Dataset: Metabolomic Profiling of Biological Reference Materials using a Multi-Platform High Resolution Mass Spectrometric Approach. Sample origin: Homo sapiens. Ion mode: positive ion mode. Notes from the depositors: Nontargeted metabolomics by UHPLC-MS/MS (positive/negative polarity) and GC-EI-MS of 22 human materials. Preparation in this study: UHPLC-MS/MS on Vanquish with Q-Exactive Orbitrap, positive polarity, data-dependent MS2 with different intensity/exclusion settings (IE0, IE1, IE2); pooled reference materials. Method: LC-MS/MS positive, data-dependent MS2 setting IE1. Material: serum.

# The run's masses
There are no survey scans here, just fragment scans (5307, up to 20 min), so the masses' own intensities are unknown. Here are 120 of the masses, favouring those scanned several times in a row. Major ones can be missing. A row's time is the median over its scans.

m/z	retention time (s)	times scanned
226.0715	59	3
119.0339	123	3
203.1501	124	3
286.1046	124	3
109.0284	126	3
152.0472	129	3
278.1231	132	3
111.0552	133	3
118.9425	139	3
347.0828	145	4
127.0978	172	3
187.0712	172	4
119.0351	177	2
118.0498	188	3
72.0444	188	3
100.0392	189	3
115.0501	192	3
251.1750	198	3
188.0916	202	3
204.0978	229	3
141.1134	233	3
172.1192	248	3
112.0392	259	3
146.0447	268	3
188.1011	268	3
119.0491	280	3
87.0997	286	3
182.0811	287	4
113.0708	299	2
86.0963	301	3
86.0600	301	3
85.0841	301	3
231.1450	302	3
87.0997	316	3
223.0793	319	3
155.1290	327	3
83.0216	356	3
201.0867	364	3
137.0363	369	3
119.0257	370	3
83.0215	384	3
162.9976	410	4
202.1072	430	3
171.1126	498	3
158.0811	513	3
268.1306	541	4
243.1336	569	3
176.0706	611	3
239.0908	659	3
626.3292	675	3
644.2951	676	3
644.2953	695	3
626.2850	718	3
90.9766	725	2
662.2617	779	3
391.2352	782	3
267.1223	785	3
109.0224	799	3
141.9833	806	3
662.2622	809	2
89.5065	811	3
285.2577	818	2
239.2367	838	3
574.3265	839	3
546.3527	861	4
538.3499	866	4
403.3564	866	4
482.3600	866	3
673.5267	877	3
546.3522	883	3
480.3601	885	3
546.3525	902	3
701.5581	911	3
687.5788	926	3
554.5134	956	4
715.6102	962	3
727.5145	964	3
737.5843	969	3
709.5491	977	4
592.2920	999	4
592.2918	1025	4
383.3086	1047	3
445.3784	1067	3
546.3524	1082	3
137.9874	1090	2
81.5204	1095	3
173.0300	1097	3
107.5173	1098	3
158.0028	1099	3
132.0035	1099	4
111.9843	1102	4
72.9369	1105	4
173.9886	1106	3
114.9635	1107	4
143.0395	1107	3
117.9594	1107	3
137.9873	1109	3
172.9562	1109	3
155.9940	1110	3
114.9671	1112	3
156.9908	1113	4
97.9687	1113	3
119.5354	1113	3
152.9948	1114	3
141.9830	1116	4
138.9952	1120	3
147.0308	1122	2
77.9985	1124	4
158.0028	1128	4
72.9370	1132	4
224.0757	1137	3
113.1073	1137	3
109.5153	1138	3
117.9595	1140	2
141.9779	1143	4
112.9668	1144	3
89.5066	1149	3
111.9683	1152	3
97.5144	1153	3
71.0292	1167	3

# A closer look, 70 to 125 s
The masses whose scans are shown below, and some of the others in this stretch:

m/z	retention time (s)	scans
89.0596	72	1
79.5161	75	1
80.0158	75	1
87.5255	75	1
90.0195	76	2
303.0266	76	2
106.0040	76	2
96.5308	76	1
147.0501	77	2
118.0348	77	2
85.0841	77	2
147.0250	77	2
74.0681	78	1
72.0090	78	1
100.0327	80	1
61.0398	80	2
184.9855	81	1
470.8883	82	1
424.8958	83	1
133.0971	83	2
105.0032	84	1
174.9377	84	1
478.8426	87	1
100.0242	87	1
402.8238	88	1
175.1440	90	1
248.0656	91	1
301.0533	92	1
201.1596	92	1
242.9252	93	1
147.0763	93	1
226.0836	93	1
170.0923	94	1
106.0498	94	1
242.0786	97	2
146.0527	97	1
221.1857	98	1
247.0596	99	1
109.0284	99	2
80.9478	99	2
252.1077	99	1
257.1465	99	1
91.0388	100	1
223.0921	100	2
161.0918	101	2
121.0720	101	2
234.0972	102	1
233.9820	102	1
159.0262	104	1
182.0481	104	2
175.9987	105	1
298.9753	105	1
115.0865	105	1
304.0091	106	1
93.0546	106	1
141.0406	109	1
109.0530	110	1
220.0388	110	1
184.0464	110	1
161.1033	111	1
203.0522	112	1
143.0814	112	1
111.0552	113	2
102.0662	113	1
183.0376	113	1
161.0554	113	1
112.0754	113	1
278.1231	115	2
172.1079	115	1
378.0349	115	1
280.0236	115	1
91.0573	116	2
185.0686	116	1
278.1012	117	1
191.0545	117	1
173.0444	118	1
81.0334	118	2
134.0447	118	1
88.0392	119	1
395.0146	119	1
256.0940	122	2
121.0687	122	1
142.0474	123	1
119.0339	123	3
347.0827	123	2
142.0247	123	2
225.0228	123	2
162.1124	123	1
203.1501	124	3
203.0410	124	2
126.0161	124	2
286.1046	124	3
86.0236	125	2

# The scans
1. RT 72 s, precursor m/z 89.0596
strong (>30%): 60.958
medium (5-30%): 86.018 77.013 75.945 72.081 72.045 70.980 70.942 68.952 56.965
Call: Best ion formula, uncertain: C4H9O2+. This spectrum alone may not be enough to confirm it. Some main peaks are unassigned, so the spectrum may be mixed.

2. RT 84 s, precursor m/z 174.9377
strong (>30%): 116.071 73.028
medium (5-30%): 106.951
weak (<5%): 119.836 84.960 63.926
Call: Unassigned.

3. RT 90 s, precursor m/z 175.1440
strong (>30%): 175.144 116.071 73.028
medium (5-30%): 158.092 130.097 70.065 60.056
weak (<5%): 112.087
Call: Likely formula C8H18N2O2 ([M+H]+, ion C8H19N2O2+). (p = 0.94).
Peak assignments: 175.144 C8H19N2O2+ (precursor) | 116.071 C5H10NO2+ loss of C3H9N | 73.028 C3H5O2+ | 70.065 C4H8N+
Candidates for C8H18N2O2 [M+H]+, with the chance of each: 2-amino-5-(propan-2-ylamino)pentanoic acid, CC(C)NCCCC(N)C(=O)O 17% | something else 83%

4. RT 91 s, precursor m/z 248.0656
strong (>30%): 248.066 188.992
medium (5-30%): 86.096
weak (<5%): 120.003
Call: Composition C7H16NNaO5P+; not identified further. This ion alone may not settle the call. (p = 0.95).
Peak assignments: 248.066 C7H16NNaO5P+ (precursor) | 188.992 C4H7NaO5P+ loss of C3H9N | 86.096 C5H12N+

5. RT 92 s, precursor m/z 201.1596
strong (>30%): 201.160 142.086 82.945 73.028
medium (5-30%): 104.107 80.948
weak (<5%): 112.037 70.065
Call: Likely formula C10H20N2O2 ([M+H]+, ion C10H21N2O2+). (p = 0.71).
Peak assignments: 201.160 C10H21N2O2+ (precursor) | 142.086 C7H12NO2+ loss of C3H9N | 104.107 C5H14NO+ loss of C5H7NO | 73.028 C3H5O2+

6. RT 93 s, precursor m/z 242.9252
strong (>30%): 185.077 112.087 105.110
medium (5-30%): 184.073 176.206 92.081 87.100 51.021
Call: Likely inorganic or metal-containing ion. This scan alone may not settle the call. (p = 0.78)

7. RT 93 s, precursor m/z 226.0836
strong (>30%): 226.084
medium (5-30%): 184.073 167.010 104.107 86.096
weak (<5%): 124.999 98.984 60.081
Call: Composition C7H17NO5P+; not identified further. (p = 0.97).
Peak assignments: 226.084 C7H17NO5P+ (precursor) | 184.073 C5H15NO4P+ loss of C2H2O | 167.010 C4H8O5P+ loss of C3H9N | 124.999 C2H6O4P+ | 104.107 C5H14NO+ | 98.984 H4O4P+ | 86.096 C5H12N+ | 60.081 C3H10N+
Candidates for C7H17NO5P [M]+, with the chance of each: 2-[acetyloxy(hydroxy)phosphoryl]oxyethyl-trimethylazanium, CC(=O)OP(=O)(O)OCC[N+](C)(C)C 10% | 2-[hydroxy(2-oxoethoxy)phosphoryl]oxyethyl-trimethylazanium, C[N+](C)(C)CCOP(=O)(O)OCC=O 7% | something else 83%

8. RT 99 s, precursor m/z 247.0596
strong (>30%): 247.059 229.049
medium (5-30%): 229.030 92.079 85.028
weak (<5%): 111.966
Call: Likely formula C13H10O5 ([M+H]+, ion C13H11O5+). (p = 0.80).
Peak assignments: 247.059 C13H11O5+ (precursor) | 229.049 C13H9O4+ loss of H2O | 85.028 C4H5O2+
Candidates for C13H10O5 [M+H]+, with the chance of each: Citromycin, Cc1cc(=O)c2c(o1)-c1cc(O)c(O)cc1OC2 26% | something else 74%

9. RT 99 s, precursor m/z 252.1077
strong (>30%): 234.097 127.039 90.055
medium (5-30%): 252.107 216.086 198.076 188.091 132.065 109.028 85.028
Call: Likely formula C9H17NO7 ([M+H]+, ion C9H18NO7+). (p = 0.90).
Peak assignments: 252.107 C9H18NO7+ (precursor) | 234.097 C9H16NO6+ loss of H2O | 216.086 C9H14NO5+ loss of 2 H2O | 198.076 C9H12NO4+ loss of 3 H2O | 188.091 C8H14NO4+ loss of CH2O2 + H2O | 132.065 C5H10NO3+ | 127.039 C6H7O3+ | 109.028 C6H5O2+ | 90.055 C3H8NO2+ | 85.028 C4H5O2+
Candidates for C9H17NO7 [M+H]+, with the chance of each: CC(NC(C=O)C(O)C(O)C(O)CO)C(=O)O 9% | N-(1-deoxy-fructopyranos-1-yl)-alanine betaine, CC(NCC1(O)OCC(O)C(O)C1O)C(=O)O 6% | N-(1-Deoxy-1-fructosyl)alanine, CC(NCC1(O)OC(CO)C(O)C1O)C(=O)O 5% | something else 80%

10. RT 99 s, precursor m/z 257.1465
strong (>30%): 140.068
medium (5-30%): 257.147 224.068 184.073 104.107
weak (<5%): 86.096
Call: Composition C10H22N2NaO4+; not identified further. (p = 0.93).
Peak assignments: 257.147 C10H22N2NaO4+ (precursor) | 140.068 C5H11NNaO2+ | 104.107 C5H14NO+

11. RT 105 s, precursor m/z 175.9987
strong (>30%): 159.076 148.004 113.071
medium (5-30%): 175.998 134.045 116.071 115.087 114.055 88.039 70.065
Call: Composition C3H7NNaO4S+; not identified further. This ion alone may not settle the call. Some main peaks are unassigned, so the spectrum may be mixed.

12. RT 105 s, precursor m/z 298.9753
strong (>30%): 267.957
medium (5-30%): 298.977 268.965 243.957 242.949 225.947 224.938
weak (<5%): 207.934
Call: Likely inorganic or metal-containing ion. (p = 0.80)

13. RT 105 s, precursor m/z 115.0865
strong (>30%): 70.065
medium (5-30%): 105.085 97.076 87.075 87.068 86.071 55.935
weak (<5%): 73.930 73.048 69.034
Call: Likely formula C5H10N2O ([M+H]+, ion C5H11N2O+). (p = 0.93). Class: Carboxylic acids and derivatives.
Peak assignments: 97.076 C5H9N2+ loss of H2O | 70.065 C4H8N+ loss of CH3NO
Candidates, with the chance of each: Ornithine, NCCCC(N)C(=O)O as [M+H-H2O]+ 12% | prolinamide, NC(=O)C1CCCN1 as [M+H]+ 9% | 3-aminopiperidin-2-one, NC1CCCNC1=O as [M+H]+ 8% | something else 71%

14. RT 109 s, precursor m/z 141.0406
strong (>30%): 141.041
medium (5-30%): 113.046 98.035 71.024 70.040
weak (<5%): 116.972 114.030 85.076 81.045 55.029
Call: Composition C4H5N4O2+; not identified further. May be an in-source fragment. (p = 0.95).
Peak assignments: 141.041 C4H5N4O2+ (precursor) | 114.030 C3H4N3O2+ loss of HCN | 98.035 C3H4N3O+ loss of HNCO | 71.024 C2H3N2O+ loss of C2H2N2O | 55.029 C2H3N2+ loss of C2H2N2O2

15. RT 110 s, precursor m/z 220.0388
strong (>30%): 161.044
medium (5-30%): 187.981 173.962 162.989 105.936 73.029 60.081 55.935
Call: Low-mass fragments fit 161.044 C6H9O5+, 73.029 C3H5O2+, 60.081 C3H10N+.

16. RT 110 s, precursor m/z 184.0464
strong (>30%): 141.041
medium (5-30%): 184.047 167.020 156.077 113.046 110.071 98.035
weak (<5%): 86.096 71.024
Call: Likely formula C5H5N5O3 ([M+H]+, ion C5H6N5O3+). (p = 0.95).
Peak assignments: 184.047 C5H6N5O3+ (precursor) | 167.020 C5H3N4O3+ loss of NH3 | 141.041 C4H5N4O2+ loss of HNCO | 98.035 C3H4N3O+ loss of C2H2N2O2
Candidates for C5H5N5O3 [M+H]+, with the chance of each: 8-(hydroxyamino)-3,7-dihydropurine-2,6-dione, O=c1[nH]c(=O)c2[nH]c(NO)nc2[nH]1 10% | 5-amino-3,7-dihydropurine-2,6,8-trione, NC12NC(=O)N=C1NC(=O)NC2=O 10% | 2-amino-4-hydroxy-1,9-dihydropurine-6,8-dione, NC1=NC2(O)NC(=O)N=C2C(=O)N1 5% | NC(=O)N=C1C(=O)NC(=O)N=C1N (in silico) 4% | 2-amino-2-hydroxy-1,9-dihydropurine-6,8-dione, NC1(O)N=C2NC(=O)N=C2C(=O)N1 3% | something else 68%

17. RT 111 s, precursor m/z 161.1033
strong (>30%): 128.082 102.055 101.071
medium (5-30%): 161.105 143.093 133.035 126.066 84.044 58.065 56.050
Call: Likely formula C5H12N4O2 ([M+H]+, ion C5H13N4O2+). (p = 0.92).
Peak assignments: 161.105 C5H13N4O2+ (precursor) | 143.093 C5H11N4O+ loss of H2O | 126.066 C5H8N3O+ loss of H2O + NH3 | 102.055 C4H8NO2+ loss of CH5N3 | 101.071 C4H9N2O+ loss of CH4N2O | 84.044 C4H6NO+ loss of CH7N3O | 58.065 C3H8N+ | 56.050 C3H6N+
Candidates for C5H12N4O2 [M+H]+, with the chance of each: NC(N)=NCCCC(=O)NO (in silico) 15% | amino 4-carbamimidamidobutanoate, N=C(N)NCCCC(=O)ON 3% | something else 82%

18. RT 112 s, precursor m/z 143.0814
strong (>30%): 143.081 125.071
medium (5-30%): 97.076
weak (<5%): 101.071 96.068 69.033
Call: Likely formula C6H10N2O2 ([M+H]+, ion C6H11N2O2+). (p = 0.94).
Peak assignments: 143.081 C6H11N2O2+ (precursor) | 125.071 C6H9N2O+ loss of H2O | 101.071 C4H9N2O+ loss of C2H2O | 97.076 C5H9N2+ loss of CH2O2
Candidates for C6H10N2O2 [M+H]+, with the chance of each: [5-(hydrazinylmethyl)furan-2-yl]methanol, NNCc1ccc(CO)o1 10% | 1-(1-methylimidazol-4-yl)ethane-1,2-diol, Cn1cnc(C(O)CO)c1 9% | something else 81%

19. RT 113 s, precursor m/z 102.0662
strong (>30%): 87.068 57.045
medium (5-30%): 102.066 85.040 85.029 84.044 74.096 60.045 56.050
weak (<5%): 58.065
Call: Likely formula C3H7N3O ([M+H]+, ion C3H8N3O+). (p = 0.92).
Peak assignments: 102.066 C3H8N3O+ (precursor) | 85.040 C3H5N2O+ loss of NH3 | 60.045 C2H6NO+ loss of CH2N2 | 57.045 C2H5N2+ loss of CH3NO

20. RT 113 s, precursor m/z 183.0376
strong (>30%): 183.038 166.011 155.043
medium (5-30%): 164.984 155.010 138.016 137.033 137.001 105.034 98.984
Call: Likely formula C5H8N2O4 ([M+Na]+, ion C5H8N2NaO4+). (p = 0.96).
Peak assignments: 183.038 C5H8N2NaO4+ (precursor) | 166.011 C5H5NNaO4+ loss of NH3 | 155.043 C4H8N2NaO3+ loss of CO | 138.016 C4H5NNaO3+ loss of CH3NO | 137.033 C4H6N2NaO2+ loss of CH2O2
Candidates for C5H8N2O4 [M+Na]+, with the chance of each: 4-amino-2-formamido-4-oxobutanoic acid, NC(=O)CC(NC=O)C(=O)O 44% | something else 56%

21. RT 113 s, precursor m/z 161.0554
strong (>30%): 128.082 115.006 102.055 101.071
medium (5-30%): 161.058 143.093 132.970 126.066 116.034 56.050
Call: Appears at about the same time as scan 20, and the two masses fit one molecule, C5H8N2O4, as [M+Na]+ there and [M+H]+ here. The ion is then C5H9N2O4+.
Peak assignments: 116.034 C4H6NO3+ loss of CH3NO | 102.055 C4H8NO2+ loss of CHNO2 | 56.050 C3H6N+
Candidates for C5H8N2O4 [M+H]+, with the chance of each: 4-amino-2-formamido-4-oxobutanoic acid, NC(=O)CC(NC=O)C(=O)O 39% | 2-amino-4-formamido-4-oxobutanoic acid, NC(CC(=O)NC=O)C(=O)O 4% | something else 57%

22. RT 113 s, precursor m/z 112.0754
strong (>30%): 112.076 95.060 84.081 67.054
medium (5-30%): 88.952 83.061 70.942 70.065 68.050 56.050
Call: Composition C6H10NO+; not identified further. (p = 1.00).
Peak assignments: 112.076 C6H10NO+ (precursor) | 84.081 C5H10N+ loss of CO | 70.065 C4H8N+ loss of C2H2O | 68.050 C4H6N+ loss of C2H4O | 67.054 C5H7+ loss of CH3NO | 56.050 C3H6N+ loss of C3H4O
Candidates for C6H11NO2 [M+H-H2O]+, with the chance of each: Pipecolic acid, O=C(O)C1CCCCN1 15% | cycloleucine, NC1(C(=O)O)CCCC1 4% | something else 81%

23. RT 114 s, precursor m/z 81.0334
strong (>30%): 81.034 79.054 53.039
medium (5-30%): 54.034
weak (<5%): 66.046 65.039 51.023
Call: Composition C5H5O+; not identified further. (p = 0.97).
Peak assignments: 81.034 C5H5O+ (precursor) | 53.039 C4H5+ loss of CO

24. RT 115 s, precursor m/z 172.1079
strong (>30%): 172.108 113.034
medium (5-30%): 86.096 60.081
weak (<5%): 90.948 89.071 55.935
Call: Composition C7H14N3O2+; not identified further. (p = 0.99). Class: Organonitrogen compounds. May be an in-source fragment.
Peak assignments: 172.108 C7H14N3O2+ (precursor) | 113.034 C4H5N2O2+ loss of C3H9N | 86.096 C5H12N+ loss of C2H2N2O2 | 60.081 C3H10N+

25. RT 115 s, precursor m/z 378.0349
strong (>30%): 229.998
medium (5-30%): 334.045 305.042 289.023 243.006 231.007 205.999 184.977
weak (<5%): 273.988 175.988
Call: Precursor loses CO2 to 334.045.

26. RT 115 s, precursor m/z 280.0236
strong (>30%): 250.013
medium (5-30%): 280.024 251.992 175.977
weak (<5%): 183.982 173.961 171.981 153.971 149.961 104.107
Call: Precursor loses C2H4 to 251.992, CH2O to 250.013.

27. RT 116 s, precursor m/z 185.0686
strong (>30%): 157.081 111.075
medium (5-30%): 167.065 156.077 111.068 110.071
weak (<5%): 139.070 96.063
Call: Precursor loses C2H2O3 to 111.068. Low-mass fragments fit 110.071 C5H8N3+. Often a marker: 110.071 (histidine immonium); isomers are possible.

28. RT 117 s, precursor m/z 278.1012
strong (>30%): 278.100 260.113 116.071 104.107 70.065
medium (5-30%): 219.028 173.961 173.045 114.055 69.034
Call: Precursor loses C3H9N to 219.028. Low-mass fragments fit 173.045 C7H9O5+, 116.071 C5H10NO2+, 114.055 C5H8NO2+, 104.107 C5H14NO+, 70.065 C4H8N+, 69.034 C4H5O+. Often a marker: 104.107 (choline), 70.065 (proline immonium); isomers are possible. Tentative formulas, best first: C14H16NO5+ 0.16.

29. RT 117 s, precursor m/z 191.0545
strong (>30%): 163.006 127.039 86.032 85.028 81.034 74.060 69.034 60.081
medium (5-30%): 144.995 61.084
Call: Likely formula C7H10O6 ([M+H]+, ion C7H11O6+). (p = 0.79).
Peak assignments: 127.039 C6H7O3+ loss of CH2O2 + H2O | 85.028 C4H5O2+ | 81.034 C5H5O+ | 69.034 C4H5O+
Candidates for C7H10O6 [M+H]+, with the chance of each: O=C1CC2OC(C(O)O)C(O)C2O1 5% | 2,3,4,5-tetrahydroxy-5-(hydroxymethyl)cyclohex-2-en-1-one, O=C1CC(O)(CO)C(O)C(O)=C1O 4% | 3-Dehydroquinic acid, O=C1CC(O)(C(=O)O)CC(O)C1O 4% | something else 87%

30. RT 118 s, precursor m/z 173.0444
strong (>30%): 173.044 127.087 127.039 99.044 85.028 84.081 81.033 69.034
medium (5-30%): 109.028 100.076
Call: Appears at about the same time as scan 29, and the two masses fit one molecule, C7H10O6, as [M+H]+ there and [M+H-H2O]+ here. From this scan alone: Precursor loses CH2O2 to 127.039, CH2O2 + H2O to 109.028, C2H2O3 to 99.044. Low-mass fragments fit 127.039 C6H7O3+, 109.028 C6H5O2+, 99.044 C5H7O2+, 85.028 C4H5O2+, 81.033 C5H5O+, 69.034 C4H5O+.

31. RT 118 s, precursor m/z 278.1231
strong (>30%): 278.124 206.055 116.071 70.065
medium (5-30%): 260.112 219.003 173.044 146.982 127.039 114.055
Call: Likely formula C11H19NO7 ([M+H]+, ion C11H20NO7+). (p = 0.96). Class: Carboxylic acids and derivatives.
Peak assignments: 278.124 C11H20NO7+ (precursor) | 260.112 C11H18NO6+ loss of H2O | 173.044 C7H9O5+ | 127.039 C6H7O3+ | 116.071 C5H10NO2+ | 114.055 C5H8NO2+ | 70.065 C4H8N+
Candidates for C11H19NO7 [M+H]+, with the chance of each: O=C(OCC1OC(O)C(O)C(O)C1O)C1CCCN1 15% | O=CC(O)C(O)C(O)C(O)COC(=O)C1CCCN1 11% | something else 74%

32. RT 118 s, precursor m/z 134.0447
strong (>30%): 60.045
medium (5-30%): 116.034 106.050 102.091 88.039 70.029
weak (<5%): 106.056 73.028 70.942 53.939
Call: Likely formula C4H7NO4 ([M+H]+, ion C4H8NO4+). (p = 0.96).
Peak assignments: 116.034 C4H6NO3+ loss of H2O | 106.050 C3H8NO3+ loss of CO | 88.039 C3H6NO2+ loss of CH2O2 | 70.029 C3H4NO+ loss of CH2O2 + H2O | 60.045 C2H6NO+ loss of C2H2O3
Candidates for C4H7NO4 [M+H]+, with the chance of each: 2-formamido-3-hydroxypropanoic acid, O=CNC(CO)C(=O)O (in silico) 7% | 2-amino-3-formyloxypropanoic acid, NC(COC=O)C(=O)O 6% | 3-amino-4-hydroxy-2-oxobutanoic acid, NC(CO)C(=O)C(=O)O 5% | something else 82%

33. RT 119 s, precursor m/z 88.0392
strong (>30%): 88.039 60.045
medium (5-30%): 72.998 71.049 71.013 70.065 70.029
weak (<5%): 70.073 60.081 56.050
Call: Composition C3H6NO2+; not identified further. May be an in-source fragment. (p = 0.96).
Peak assignments: 88.039 C3H6NO2+ (precursor) | 71.013 C3H3O2+ loss of NH3 | 70.029 C3H4NO+ loss of H2O | 60.045 C2H6NO+ loss of CO

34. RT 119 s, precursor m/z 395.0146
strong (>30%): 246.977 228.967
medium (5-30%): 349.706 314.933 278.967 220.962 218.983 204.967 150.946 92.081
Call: Likely inorganic or metal-containing ion. (p = 0.65)

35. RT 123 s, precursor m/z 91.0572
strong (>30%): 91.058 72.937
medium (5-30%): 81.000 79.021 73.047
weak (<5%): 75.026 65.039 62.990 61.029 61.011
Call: Precursor loses H2O to 73.047.

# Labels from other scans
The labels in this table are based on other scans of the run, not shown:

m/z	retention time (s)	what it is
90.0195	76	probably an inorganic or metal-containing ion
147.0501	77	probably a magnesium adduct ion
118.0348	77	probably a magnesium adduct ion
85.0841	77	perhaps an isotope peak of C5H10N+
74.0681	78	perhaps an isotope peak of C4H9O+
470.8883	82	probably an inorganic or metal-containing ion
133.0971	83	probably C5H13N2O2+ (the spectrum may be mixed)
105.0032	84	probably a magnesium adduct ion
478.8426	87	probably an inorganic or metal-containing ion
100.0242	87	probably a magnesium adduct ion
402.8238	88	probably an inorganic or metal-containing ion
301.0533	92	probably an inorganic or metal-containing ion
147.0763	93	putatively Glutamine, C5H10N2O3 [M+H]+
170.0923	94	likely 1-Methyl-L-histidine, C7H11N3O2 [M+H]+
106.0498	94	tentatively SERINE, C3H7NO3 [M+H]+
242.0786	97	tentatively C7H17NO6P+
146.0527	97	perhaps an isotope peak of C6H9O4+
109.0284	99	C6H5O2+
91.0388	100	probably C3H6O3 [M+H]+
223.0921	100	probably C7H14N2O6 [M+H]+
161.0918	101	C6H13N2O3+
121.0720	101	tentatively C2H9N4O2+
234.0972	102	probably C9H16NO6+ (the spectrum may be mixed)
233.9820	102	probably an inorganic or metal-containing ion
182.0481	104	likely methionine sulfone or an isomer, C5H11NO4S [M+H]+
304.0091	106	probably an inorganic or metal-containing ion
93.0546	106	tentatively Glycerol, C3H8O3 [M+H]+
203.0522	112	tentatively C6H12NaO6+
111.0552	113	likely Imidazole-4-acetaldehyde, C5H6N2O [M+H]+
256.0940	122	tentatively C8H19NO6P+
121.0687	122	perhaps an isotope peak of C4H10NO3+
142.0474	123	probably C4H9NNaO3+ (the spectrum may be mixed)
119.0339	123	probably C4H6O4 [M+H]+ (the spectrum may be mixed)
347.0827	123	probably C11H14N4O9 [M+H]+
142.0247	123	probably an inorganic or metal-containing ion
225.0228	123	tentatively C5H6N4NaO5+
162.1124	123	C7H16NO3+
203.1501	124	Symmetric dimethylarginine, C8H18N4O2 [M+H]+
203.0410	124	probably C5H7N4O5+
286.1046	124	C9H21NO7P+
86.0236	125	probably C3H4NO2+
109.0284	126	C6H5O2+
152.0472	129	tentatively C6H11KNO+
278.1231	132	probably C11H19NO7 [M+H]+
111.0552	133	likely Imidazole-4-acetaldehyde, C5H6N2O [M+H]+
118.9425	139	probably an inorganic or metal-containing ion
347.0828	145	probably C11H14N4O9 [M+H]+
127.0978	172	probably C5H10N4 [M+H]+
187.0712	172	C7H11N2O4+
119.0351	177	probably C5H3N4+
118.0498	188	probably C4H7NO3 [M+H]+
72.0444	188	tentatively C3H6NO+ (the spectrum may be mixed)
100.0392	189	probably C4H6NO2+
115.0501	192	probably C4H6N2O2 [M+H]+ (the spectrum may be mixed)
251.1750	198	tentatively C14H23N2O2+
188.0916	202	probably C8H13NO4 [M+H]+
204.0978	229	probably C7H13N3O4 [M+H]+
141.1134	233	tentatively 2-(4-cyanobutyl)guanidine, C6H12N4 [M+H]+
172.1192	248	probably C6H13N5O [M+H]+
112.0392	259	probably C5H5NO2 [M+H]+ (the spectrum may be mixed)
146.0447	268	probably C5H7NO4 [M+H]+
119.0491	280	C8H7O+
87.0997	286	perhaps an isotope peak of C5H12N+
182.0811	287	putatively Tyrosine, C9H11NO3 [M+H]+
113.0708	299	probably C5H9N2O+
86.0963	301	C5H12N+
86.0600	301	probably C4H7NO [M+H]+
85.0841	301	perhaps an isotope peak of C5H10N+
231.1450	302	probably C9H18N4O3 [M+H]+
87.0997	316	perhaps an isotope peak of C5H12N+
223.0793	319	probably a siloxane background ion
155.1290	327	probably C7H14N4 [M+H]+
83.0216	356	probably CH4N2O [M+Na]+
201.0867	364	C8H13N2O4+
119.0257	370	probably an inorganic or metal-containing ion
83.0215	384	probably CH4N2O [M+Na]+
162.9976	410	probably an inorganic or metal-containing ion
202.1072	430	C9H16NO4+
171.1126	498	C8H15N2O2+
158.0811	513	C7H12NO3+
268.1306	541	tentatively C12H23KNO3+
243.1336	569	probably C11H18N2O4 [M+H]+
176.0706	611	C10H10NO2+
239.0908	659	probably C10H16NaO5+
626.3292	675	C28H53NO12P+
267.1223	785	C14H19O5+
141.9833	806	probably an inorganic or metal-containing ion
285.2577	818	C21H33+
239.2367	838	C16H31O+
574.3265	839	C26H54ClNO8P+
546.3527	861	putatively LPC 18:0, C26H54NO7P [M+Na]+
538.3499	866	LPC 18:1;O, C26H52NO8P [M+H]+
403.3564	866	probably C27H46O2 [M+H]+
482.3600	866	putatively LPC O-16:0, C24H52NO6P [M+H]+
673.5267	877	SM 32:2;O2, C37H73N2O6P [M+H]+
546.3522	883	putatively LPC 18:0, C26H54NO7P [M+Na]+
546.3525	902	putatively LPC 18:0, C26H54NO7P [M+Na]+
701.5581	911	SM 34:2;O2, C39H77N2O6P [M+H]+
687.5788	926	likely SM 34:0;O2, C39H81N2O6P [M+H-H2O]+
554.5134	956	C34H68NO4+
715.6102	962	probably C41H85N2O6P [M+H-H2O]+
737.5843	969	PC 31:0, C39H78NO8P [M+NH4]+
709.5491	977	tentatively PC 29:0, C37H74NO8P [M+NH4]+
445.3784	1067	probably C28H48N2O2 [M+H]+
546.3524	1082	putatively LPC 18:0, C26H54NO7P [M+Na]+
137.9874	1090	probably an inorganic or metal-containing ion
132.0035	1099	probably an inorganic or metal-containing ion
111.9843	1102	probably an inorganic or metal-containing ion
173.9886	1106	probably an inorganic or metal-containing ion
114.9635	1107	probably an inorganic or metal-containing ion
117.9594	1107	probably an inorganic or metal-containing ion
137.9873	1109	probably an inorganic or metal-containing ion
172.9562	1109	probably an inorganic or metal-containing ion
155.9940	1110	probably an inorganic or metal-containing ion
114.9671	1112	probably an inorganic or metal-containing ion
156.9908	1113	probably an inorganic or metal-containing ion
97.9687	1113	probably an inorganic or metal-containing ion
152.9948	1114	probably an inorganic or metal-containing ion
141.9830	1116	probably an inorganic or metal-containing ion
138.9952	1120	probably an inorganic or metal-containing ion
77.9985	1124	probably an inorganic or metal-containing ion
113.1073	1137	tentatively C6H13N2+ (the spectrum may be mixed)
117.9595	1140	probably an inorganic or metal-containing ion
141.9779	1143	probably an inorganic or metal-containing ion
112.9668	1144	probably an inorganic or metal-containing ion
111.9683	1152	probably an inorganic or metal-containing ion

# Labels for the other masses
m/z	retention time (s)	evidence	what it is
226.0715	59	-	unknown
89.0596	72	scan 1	tentatively C4H9O2+ (the spectrum may be mixed)
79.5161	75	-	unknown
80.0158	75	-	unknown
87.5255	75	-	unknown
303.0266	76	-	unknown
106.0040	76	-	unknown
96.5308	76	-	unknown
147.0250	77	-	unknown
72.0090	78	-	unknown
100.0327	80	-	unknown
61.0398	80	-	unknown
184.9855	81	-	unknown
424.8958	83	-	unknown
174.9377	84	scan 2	unknown
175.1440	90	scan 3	probably C8H18N2O2 [M+H]+
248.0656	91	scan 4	probably C7H16NNaO5P+
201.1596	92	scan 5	probably C10H20N2O2 [M+H]+
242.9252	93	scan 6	probably an inorganic or metal-containing ion
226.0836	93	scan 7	C7H17NO5P+
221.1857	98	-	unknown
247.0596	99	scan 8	probably C13H10O5 [M+H]+
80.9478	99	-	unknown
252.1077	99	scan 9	probably C9H17NO7 [M+H]+
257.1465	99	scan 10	C10H22N2NaO4+
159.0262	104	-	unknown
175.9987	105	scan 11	probably C3H7NNaO4S+ (the spectrum may be mixed)
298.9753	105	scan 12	probably an inorganic or metal-containing ion
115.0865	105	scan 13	probably C5H10N2O [M+H]+
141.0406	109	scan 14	probably C4H5N4O2+
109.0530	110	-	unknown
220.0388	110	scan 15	unknown
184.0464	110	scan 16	probably C5H5N5O3 [M+H]+
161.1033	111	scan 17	probably C5H12N4O2 [M+H]+
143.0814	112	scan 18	probably C6H10N2O2 [M+H]+
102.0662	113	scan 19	probably C3H7N3O [M+H]+
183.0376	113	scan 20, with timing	probably [M+Na]+ of the molecule that gives 161.0554 (C5H8N2O4)
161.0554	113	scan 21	probably C5H8N2O4 [M+H]+
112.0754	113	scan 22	C6H10NO+
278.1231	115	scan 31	probably C11H19NO7 [M+H]+
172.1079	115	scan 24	C7H14N3O2+
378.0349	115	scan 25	unknown
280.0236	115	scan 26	unknown
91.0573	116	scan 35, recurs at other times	unknown (perhaps background, or a peak's tail)
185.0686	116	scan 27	unknown
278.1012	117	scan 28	unknown
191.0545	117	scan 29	probably C7H10O6 [M+H]+
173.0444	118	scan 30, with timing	probably [M+H-H2O]+ of the molecule that gives 191.0545 (C7H10O6)
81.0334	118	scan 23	C5H5O+
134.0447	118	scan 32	probably C4H7NO4 [M+H]+
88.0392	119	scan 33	probably C3H6NO2+
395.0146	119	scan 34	probably an inorganic or metal-containing ion
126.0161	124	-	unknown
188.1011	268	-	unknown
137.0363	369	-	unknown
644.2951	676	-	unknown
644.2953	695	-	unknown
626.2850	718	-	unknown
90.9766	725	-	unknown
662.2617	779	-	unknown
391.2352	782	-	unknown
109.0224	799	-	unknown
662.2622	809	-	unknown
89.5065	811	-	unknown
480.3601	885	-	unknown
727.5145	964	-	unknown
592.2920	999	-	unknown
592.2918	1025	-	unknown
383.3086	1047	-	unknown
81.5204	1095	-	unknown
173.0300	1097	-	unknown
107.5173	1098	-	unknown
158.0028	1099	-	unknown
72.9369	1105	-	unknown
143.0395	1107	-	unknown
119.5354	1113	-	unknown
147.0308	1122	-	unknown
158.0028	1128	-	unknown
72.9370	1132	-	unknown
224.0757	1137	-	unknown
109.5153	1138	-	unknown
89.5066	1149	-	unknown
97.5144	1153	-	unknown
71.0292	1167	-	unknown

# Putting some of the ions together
- At 113 s, 2 masses probably come from one molecule, C5H8N2O4: 161.0554 [M+H]+ and 183.0376 [M+Na]+.
- At 117 s, 2 masses probably come from one molecule, C7H10O6: 191.0545 [M+H]+ and 173.0444 [M+H-H2O]+.